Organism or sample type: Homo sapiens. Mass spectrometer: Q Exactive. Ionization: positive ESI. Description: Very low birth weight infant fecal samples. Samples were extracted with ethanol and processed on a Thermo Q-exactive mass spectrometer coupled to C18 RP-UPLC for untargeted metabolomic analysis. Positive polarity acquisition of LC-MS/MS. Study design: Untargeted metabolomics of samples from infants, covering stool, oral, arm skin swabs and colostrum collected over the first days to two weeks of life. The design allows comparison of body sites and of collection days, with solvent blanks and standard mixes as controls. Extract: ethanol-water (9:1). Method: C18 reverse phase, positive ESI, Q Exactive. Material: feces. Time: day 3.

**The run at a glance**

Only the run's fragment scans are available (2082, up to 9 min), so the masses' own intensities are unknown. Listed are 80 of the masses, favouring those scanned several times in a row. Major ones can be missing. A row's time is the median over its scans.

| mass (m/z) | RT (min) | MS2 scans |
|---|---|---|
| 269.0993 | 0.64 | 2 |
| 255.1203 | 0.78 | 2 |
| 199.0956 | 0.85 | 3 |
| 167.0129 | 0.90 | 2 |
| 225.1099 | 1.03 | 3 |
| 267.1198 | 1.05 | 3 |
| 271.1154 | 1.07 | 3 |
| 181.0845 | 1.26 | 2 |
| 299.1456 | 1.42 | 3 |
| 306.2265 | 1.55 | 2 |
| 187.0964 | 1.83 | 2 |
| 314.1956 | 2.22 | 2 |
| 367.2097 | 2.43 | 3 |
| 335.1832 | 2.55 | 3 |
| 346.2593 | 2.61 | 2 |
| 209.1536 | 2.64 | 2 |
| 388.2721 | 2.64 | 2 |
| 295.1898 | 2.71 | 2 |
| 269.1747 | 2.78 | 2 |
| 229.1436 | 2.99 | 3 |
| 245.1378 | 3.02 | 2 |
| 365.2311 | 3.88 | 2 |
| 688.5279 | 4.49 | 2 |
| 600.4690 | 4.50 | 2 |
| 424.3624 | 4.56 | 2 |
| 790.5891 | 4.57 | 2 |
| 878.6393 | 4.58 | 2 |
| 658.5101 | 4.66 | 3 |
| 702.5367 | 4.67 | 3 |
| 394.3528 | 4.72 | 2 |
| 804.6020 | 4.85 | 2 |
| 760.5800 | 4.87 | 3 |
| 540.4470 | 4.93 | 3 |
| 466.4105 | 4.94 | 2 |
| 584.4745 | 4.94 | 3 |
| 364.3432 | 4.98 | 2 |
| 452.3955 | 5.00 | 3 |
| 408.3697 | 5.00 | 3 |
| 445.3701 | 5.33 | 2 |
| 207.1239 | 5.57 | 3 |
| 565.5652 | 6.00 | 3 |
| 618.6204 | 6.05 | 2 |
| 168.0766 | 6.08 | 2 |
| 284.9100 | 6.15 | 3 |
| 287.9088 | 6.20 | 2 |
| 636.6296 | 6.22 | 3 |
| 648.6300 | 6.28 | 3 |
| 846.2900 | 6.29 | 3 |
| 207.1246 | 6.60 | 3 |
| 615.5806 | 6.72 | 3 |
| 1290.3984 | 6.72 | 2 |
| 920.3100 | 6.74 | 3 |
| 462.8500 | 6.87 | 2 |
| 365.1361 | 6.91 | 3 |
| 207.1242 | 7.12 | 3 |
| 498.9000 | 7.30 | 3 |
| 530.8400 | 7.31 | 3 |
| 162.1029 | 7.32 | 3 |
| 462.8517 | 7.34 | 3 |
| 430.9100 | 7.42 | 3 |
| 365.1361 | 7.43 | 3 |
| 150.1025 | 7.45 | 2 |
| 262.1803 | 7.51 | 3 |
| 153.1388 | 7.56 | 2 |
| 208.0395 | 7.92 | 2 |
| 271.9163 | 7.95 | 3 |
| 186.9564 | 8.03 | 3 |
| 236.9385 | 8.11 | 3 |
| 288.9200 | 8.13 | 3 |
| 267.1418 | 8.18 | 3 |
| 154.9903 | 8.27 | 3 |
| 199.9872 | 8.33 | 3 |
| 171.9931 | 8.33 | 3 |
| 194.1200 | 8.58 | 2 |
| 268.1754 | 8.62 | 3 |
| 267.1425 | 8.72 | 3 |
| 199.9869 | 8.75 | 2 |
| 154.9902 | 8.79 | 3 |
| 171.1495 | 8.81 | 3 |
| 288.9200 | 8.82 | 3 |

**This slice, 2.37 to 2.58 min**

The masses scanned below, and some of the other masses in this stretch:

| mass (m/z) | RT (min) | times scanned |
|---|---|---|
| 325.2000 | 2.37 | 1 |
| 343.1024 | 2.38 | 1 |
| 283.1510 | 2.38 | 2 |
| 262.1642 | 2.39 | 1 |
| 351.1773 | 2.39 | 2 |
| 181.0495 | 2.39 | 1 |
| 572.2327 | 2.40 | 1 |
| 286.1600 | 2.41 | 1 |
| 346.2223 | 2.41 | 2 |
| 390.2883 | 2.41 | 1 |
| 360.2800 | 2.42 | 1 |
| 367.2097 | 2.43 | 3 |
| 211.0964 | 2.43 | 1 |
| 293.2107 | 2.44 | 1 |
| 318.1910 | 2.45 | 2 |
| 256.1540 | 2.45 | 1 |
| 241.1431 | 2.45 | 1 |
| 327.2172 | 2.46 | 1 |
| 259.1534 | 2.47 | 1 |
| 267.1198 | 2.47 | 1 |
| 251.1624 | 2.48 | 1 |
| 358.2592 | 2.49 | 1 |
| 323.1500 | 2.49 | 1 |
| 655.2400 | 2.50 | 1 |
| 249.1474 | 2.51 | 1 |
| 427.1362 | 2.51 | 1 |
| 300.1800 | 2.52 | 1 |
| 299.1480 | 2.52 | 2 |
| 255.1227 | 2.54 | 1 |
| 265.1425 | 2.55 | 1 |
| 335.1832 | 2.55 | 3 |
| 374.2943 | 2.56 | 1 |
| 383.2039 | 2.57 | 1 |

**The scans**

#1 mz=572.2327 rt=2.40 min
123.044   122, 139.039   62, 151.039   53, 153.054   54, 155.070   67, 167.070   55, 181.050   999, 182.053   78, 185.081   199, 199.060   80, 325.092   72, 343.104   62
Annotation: C26H38NO13+; most likely C26H34O13 as [M+NH4]+. No structure assigned. Class: Tannins.
Candidates for C26H34O13 [M+NH4]+, with the chance of each:
COc1cc(C(=O)OCC2OC(Oc3c(OC)cc(CCCO)cc3OC)C(O)C(O)C2O)cc(OC)c1O (in silico): 0.08
COc1cc(C(=O)OCC2OC(Oc3c(OC)cc(CC(C)O)cc3OC)C(O)C(O)C2O)cc(OC)c1O (in silico): 0.03
not listed: 0.89
Assigned peaks:
123.044 = C7H7O2+
139.039 = C7H7O3+
151.039 = C8H7O3+
153.054 = C8H9O3+
155.070 = C8H11O3+
167.070 = C9H11O3+
181.050 = C9H9O4+
185.081 = C9H13O4+
199.060 = C9H11O5+
325.092 = C15H17O8+
343.104 = C15H19O9+

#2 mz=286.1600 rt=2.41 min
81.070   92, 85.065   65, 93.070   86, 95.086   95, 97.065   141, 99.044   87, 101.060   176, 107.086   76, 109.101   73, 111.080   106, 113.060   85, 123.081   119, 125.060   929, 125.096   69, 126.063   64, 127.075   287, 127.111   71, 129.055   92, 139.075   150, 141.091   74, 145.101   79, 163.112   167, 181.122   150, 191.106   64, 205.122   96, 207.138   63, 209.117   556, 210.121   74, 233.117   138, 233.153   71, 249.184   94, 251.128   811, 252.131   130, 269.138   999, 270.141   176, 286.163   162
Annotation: Fragments with one fitting formula: 109.101 C8H13+, 107.086 C8H11+, 95.086 C7H11+, 93.070 C7H9+, 81.070 C6H9+.

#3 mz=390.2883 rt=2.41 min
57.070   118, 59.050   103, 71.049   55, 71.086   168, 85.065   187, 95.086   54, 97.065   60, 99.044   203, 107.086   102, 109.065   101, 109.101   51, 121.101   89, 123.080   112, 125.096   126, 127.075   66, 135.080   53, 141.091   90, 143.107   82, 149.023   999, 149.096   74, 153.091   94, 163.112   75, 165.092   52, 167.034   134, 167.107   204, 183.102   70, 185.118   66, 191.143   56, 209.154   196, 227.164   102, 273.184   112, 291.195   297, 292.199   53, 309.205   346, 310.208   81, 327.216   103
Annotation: Fragments with one fitting formula: 121.101 C9H13+, 109.101 C8H13+, 107.086 C8H11+, 95.086 C7H11+, 71.086 C5H11+, 59.050 C3H7O+, 57.070 C4H9+.

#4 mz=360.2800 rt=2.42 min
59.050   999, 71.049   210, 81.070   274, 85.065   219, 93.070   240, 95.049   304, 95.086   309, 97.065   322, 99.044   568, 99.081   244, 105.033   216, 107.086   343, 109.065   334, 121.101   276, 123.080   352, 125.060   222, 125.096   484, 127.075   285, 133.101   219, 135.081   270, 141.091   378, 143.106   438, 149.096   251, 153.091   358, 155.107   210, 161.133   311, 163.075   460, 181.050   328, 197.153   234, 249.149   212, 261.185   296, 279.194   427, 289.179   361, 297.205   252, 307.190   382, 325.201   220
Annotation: Fragments with one fitting formula: 133.101 C10H13+, 121.101 C9H13+, 107.086 C8H11+, 95.086 C7H11+, 93.070 C7H9+, 81.070 C6H9+, 59.050 C3H7O+.

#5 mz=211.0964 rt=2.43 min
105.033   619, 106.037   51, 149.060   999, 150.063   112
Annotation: [M+H]+ of C11H14O4; a weak lead is 2-(2-Hydroxyethoxy)ethyl benzoate, O=C(OCCOCCO)c1ccccc1 or something close to it. Class: Benzene and substituted derivatives.
Candidates for C11H14O4 [M+H]+, with the chance of each:
2-(2-Hydroxyethoxy)ethyl benzoate, O=C(OCCOCCO)c1ccccc1: 0.22
not listed: 0.78
Assigned peaks:
105.033 = C7H5O+
149.060 = C9H9O2+

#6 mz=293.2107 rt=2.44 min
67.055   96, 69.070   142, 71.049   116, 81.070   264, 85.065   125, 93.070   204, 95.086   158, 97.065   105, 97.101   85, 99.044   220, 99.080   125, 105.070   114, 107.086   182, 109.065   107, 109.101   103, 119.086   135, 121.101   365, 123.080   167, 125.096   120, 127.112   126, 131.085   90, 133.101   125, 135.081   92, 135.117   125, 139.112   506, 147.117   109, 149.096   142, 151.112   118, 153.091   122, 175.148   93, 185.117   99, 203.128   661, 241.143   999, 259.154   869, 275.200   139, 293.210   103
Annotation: Composition C18H29O3+; not identified further.
Assigned peaks:
67.055 = C5H7+
69.070 = C5H9+
71.049 = C4H7O+
81.070 = C6H9+
85.065 = C5H9O+
93.070 = C7H9+
95.086 = C7H11+
97.065 = C6H9O+
97.101 = C7H13+
99.044 = C5H7O2+
99.080 = C6H11O+
105.070 = C8H9+
107.086 = C8H11+
109.065 = C7H9O+
109.101 = C8H13+
119.086 = C9H11+
121.101 = C9H13+
123.080 = C8H11O+
125.096 = C8H13O+
127.112 = C8H15O+
131.085 = C10H11+
133.101 = C10H13+
135.081 = C9H11O+
135.117 = C10H15+
139.112 = C9H15O+
147.117 = C11H15+
149.096 = C10H13O+
151.112 = C10H15O+
153.091 = C9H13O2+
175.148 = C13H19+
185.117 = C10H17O3+
275.200 = C18H27O2+
293.210 = precursor

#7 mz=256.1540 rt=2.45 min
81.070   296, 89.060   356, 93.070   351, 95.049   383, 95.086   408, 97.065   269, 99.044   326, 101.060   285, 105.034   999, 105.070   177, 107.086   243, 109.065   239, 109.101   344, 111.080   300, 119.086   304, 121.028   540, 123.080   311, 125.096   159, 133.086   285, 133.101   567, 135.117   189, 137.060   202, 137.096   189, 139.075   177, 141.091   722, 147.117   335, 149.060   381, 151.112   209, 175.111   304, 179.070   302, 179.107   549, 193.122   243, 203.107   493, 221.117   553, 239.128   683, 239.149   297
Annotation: C13H22NO4+; most likely C13H18O4 as [M+NH4]+. No structure assigned.
Assigned peaks:
81.070 = C6H9+
89.060 = C4H9O2+
93.070 = C7H9+
95.049 = C6H7O+
95.086 = C7H11+
97.065 = C6H9O+
99.044 = C5H7O2+
101.060 = C5H9O2+
105.034 = C7H5O+
105.070 = C8H9+
107.086 = C8H11+
109.065 = C7H9O+
109.101 = C8H13+
111.080 = C7H11O+
119.086 = C9H11+
121.028 = C7H5O2+
123.080 = C8H11O+
125.096 = C8H13O+
133.086 = C6H13O3+
133.101 = C10H13+
135.117 = C10H15+
137.060 = C8H9O2+
137.096 = C9H13O+
139.075 = C8H11O2+
141.091 = C8H13O2+
147.117 = C11H15+
151.112 = C10H15O+
175.111 = C12H15O+
179.070 = C10H11O3+
179.107 = C11H15O2+
193.122 = C12H17O2+
203.107 = C13H15O2+
221.117 = C13H17O3+
239.128 = C13H19O4+

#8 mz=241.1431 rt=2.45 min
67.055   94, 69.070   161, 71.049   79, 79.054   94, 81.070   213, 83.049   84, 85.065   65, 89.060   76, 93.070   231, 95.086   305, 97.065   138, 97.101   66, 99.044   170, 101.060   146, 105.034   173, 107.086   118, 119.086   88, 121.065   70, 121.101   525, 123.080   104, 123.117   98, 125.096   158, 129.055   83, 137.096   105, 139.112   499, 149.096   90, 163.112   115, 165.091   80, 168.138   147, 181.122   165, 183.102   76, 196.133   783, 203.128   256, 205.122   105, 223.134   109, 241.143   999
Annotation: Tentative composition C13H21O4+.
Candidates for C13H20O4 [M+H]+, with the chance of each:
bis(prop-2-enyl) heptanedioate, C=CCOC(=O)CCCCCC(=O)OCC=C: 0.04
C#CCOC(=O)CCCCCCCCC(=O)O (in silico): 0.03
9-acetyloxynona-2,7-dienyl acetate, CC(=O)OCC=CCCCC=CCOC(C)=O: 0.03
not listed: 0.90
Assigned peaks:
67.055 = C5H7+
69.070 = C5H9+
71.049 = C4H7O+
79.054 = C6H7+
81.070 = C6H9+
83.049 = C5H7O+
85.065 = C5H9O+
89.060 = C4H9O2+
93.070 = C7H9+
95.086 = C7H11+
97.065 = C6H9O+
97.101 = C7H13+
99.044 = C5H7O2+
101.060 = C5H9O2+
105.034 = C7H5O+
107.086 = C8H11+
119.086 = C9H11+
121.065 = C8H9O+
121.101 = C9H13+
123.080 = C8H11O+
123.117 = C9H15+
125.096 = C8H13O+
129.055 = C6H9O3+
137.096 = C9H13O+
139.112 = C9H15O+
149.096 = C10H13O+
163.112 = C11H15O+
165.091 = C10H13O2+
181.122 = C11H17O2+
183.102 = C10H15O3+
203.128 = C10H19O4+
205.122 = C13H17O2+
223.134 = C13H19O3+
241.143 = precursor

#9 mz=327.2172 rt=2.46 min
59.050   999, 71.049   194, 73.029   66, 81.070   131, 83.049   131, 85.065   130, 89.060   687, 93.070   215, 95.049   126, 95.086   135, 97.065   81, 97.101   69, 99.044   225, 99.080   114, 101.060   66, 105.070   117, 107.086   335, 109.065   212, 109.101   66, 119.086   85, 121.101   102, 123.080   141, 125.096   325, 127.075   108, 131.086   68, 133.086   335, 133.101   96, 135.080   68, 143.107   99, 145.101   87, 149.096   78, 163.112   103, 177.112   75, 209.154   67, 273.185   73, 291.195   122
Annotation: Composition C18H31O5+; not identified further. This ion alone may not settle the call.
Assigned peaks:
59.050 = C3H7O+
71.049 = C4H7O+
73.029 = C3H5O2+
81.070 = C6H9+
83.049 = C5H7O+
85.065 = C5H9O+
93.070 = C7H9+
95.049 = C6H7O+
95.086 = C7H11+
97.065 = C6H9O+
97.101 = C7H13+
99.044 = C5H7O2+
99.080 = C6H11O+
101.060 = C5H9O2+
105.070 = C8H9+
107.086 = C8H11+
109.065 = C7H9O+
109.101 = C8H13+
119.086 = C9H11+
121.101 = C9H13+
123.080 = C8H11O+
125.096 = C8H13O+
127.075 = C7H11O2+
131.086 = C10H11+
133.101 = C10H13+
135.080 = C9H11O+
143.107 = C8H15O2+
145.101 = C11H13+
149.096 = C10H13O+
163.112 = C11H15O+
209.154 = C13H21O2+
273.185 = C18H25O2+
291.195 = C18H27O3+

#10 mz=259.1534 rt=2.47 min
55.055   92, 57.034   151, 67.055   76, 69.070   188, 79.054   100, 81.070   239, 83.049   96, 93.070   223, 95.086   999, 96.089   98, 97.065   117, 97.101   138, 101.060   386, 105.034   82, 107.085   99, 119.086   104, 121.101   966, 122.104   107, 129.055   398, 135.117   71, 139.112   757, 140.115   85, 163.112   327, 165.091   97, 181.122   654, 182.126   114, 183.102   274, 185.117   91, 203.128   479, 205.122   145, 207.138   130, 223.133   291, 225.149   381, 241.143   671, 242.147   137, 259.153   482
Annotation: Tentative composition C13H23O5+.
Assigned peaks:
55.055 = C4H7+
57.034 = C3H5O+
67.055 = C5H7+
69.070 = C5H9+
79.054 = C6H7+
81.070 = C6H9+
83.049 = C5H7O+
93.070 = C7H9+
95.086 = C7H11+
97.065 = C6H9O+
97.101 = C7H13+
101.060 = C5H9O2+
105.034 = C7H5O+
107.085 = C8H11+
119.086 = C9H11+
121.101 = C9H13+
129.055 = C6H9O3+
135.117 = C10H15+
139.112 = C9H15O+
163.112 = C11H15O+
165.091 = C10H13O2+
181.122 = C11H17O2+
183.102 = C10H15O3+
185.117 = C10H17O3+
203.128 = C10H19O4+
205.122 = C13H17O2+
223.133 = C13H19O3+
241.143 = C13H21O4+
259.153 = precursor

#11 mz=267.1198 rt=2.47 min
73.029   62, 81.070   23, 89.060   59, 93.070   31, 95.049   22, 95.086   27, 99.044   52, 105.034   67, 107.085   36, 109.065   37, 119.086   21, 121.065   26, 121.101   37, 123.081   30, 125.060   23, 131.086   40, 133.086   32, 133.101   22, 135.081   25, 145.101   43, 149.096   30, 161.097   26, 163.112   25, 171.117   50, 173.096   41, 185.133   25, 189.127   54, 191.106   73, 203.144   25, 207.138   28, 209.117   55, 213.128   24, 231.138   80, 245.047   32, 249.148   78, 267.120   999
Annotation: Tentative composition C12H20NaO5+.
Assigned peaks:
73.029 = C3H5O2+
81.070 = C6H9+
89.060 = C4H9O2+
93.070 = C7H9+
95.049 = C6H7O+
95.086 = C7H11+
99.044 = C5H7O2+
105.034 = C7H5O+
107.085 = C8H11+
109.065 = C7H9O+
119.086 = C9H11+
121.065 = C8H9O+
121.101 = C9H13+
123.081 = C8H11O+
125.060 = C7H9O2+
131.086 = C10H11+
133.086 = C6H13O3+
133.101 = C10H13+
135.081 = C9H11O+
145.101 = C11H13+
149.096 = C10H13O+
161.097 = C11H13O+
163.112 = C11H15O+
173.096 = C12H13O+
191.106 = C12H15O2+
209.117 = C12H17O3+
267.120 = precursor

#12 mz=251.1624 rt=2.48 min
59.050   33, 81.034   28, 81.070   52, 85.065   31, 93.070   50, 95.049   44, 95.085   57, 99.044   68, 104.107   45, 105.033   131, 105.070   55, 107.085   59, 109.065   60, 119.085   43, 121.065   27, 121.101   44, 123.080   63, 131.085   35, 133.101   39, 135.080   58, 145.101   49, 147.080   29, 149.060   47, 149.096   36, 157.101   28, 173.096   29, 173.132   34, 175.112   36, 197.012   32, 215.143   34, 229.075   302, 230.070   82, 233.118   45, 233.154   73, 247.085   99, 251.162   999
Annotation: Tentative composition C13H24NaO3+.

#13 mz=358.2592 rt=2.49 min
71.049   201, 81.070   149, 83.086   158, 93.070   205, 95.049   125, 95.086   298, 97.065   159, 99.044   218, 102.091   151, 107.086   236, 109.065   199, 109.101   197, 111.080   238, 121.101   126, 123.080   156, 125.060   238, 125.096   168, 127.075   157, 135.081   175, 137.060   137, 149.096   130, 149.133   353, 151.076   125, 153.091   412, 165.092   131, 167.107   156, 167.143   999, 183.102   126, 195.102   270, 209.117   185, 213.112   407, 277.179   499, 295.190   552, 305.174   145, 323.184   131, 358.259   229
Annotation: C19H36NO5+; most likely C19H32O5 as [M+NH4]+. No structure assigned.
Assigned peaks:
71.049 = C4H7O+
81.070 = C6H9+
83.086 = C6H11+
93.070 = C7H9+
95.049 = C6H7O+
95.086 = C7H11+
97.065 = C6H9O+
99.044 = C5H7O2+
107.086 = C8H11+
109.065 = C7H9O+
109.101 = C8H13+
111.080 = C7H11O+
121.101 = C9H13+
123.080 = C8H11O+
125.060 = C7H9O2+
125.096 = C8H13O+
127.075 = C7H11O2+
135.081 = C9H11O+
137.060 = C8H9O2+
149.096 = C10H13O+
149.133 = C11H17+
151.076 = C9H11O2+
153.091 = C9H13O2+
165.092 = C10H13O2+
167.107 = C10H15O2+
167.143 = C11H19O+
183.102 = C10H15O3+
195.102 = C11H15O3+
213.112 = C11H17O4+
277.179 = C17H25O3+
295.190 = C17H27O4+
358.259 = precursor

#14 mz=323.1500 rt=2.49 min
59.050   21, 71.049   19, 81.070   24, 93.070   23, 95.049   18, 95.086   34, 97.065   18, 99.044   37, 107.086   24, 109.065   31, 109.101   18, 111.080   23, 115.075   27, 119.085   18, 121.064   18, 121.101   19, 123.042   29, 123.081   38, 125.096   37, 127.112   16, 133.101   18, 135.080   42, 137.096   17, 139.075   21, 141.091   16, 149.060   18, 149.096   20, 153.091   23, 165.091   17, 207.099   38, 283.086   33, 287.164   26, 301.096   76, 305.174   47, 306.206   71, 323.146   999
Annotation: Fragments with one fitting formula: 133.101 C10H13+, 121.101 C9H13+, 119.085 C9H11+, 109.101 C8H13+, 107.086 C8H11+, 95.086 C7H11+, 93.070 C7H9+, 81.070 C6H9+, 59.050 C3H7O+.

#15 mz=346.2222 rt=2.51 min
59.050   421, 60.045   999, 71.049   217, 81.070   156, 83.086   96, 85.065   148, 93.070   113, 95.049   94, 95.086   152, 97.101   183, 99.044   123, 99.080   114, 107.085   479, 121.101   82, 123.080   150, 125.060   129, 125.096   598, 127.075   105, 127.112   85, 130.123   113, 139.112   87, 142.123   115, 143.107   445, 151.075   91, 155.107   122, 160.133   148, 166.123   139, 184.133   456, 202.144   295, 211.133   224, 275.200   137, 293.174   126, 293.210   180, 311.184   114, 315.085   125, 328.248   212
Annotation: Composition C17H32NO6+; not identified further. A better scan would help confirm this.
Assigned peaks:
59.050 = C3H7O+
71.049 = C4H7O+
81.070 = C6H9+
83.086 = C6H11+
85.065 = C5H9O+
93.070 = C7H9+
95.049 = C6H7O+
95.086 = C7H11+
97.101 = C7H13+
99.044 = C5H7O2+
99.080 = C6H11O+
107.085 = C8H11+
121.101 = C9H13+
123.080 = C8H11O+
125.060 = C7H9O2+
125.096 = C8H13O+
127.075 = C7H11O2+
127.112 = C8H15O+
139.112 = C9H15O+
143.107 = C8H15O2+
151.075 = C9H11O2+
155.107 = C9H15O2+
160.133 = C8H18NO2+
166.123 = C10H16NO+
184.133 = C10H18NO2+
202.144 = C10H20NO3+
211.133 = C12H19O3+
293.174 = C17H25O4+
311.184 = C17H27O5+

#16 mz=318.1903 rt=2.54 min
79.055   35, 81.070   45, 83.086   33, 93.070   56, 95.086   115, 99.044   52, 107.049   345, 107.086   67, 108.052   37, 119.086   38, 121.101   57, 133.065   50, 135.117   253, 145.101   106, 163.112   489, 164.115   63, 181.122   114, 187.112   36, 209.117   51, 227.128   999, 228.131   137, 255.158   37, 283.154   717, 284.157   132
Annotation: C15H28NO6+; most likely C15H24O6 as [M+NH4]+. No structure assigned.
Assigned peaks:
81.070 = C6H9+
93.070 = C7H9+
95.086 = C7H11+
99.044 = C5H7O2+
107.049 = C7H7O+
107.086 = C8H11+
121.101 = C9H13+
133.065 = C9H9O+
135.117 = C10H15+
145.101 = C11H13+
163.112 = C11H15O+
181.122 = C11H17O2+
209.117 = C12H17O3+
227.128 = C12H19O4+
283.154 = C15H23O5+

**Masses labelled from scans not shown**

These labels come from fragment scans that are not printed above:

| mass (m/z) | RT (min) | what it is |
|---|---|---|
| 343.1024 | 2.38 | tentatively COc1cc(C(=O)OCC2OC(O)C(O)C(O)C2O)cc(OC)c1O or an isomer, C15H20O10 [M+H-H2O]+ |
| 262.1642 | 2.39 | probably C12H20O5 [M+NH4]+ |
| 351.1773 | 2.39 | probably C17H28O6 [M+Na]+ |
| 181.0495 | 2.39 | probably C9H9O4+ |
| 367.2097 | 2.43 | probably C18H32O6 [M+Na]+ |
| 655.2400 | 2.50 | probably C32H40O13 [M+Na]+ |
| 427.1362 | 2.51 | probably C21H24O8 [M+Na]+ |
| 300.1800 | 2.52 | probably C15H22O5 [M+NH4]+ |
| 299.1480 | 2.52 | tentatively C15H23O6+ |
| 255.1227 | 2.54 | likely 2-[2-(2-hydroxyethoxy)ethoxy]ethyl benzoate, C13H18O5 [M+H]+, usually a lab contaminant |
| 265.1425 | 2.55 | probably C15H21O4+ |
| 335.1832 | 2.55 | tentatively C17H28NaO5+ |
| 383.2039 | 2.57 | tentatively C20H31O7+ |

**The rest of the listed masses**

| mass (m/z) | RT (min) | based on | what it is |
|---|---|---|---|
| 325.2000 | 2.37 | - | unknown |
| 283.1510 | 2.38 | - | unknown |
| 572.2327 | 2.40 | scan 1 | probably C26H34O13 [M+NH4]+ |
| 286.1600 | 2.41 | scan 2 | unknown |
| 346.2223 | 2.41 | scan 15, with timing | probably [M+NH4]+ of the molecule that gives 351.1773 (C17H28O6) |
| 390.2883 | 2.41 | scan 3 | unknown |
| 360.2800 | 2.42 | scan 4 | unknown |
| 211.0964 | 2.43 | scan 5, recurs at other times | tentatively 2-(2-Hydroxyethoxy)ethyl benzoate or an isomer, C11H14O4 [M+H]+, usually a lab contaminant (perhaps background, or a peak's tail) |
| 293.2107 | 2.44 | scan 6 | C18H29O3+ |
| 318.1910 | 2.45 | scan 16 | probably C15H24O6 [M+NH4]+ |
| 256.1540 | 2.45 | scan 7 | probably C13H18O4 [M+NH4]+ |
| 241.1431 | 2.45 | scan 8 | tentatively C13H21O4+ |
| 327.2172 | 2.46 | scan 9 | probably C18H31O5+ |
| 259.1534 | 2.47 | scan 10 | tentatively C13H23O5+ |
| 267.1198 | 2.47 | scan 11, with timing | probably [M+Na]+ of the molecule that gives 262.1642 (C12H20O5) |
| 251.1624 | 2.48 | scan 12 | tentatively C13H24NaO3+ |
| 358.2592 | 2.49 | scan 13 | probably C19H32O5 [M+NH4]+ |
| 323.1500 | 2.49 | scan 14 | unknown |
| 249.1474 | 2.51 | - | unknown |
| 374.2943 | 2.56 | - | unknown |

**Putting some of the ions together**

- At 2.39 min, 2 masses probably come from one molecule, C12H20O5: 262.1642 [M+NH4]+ and 267.1198 [M+Na]+.
- At 2.39 min, 2 masses probably come from one molecule, C17H28O6: 351.1773 [M+Na]+ and 346.2223 [M+NH4]+.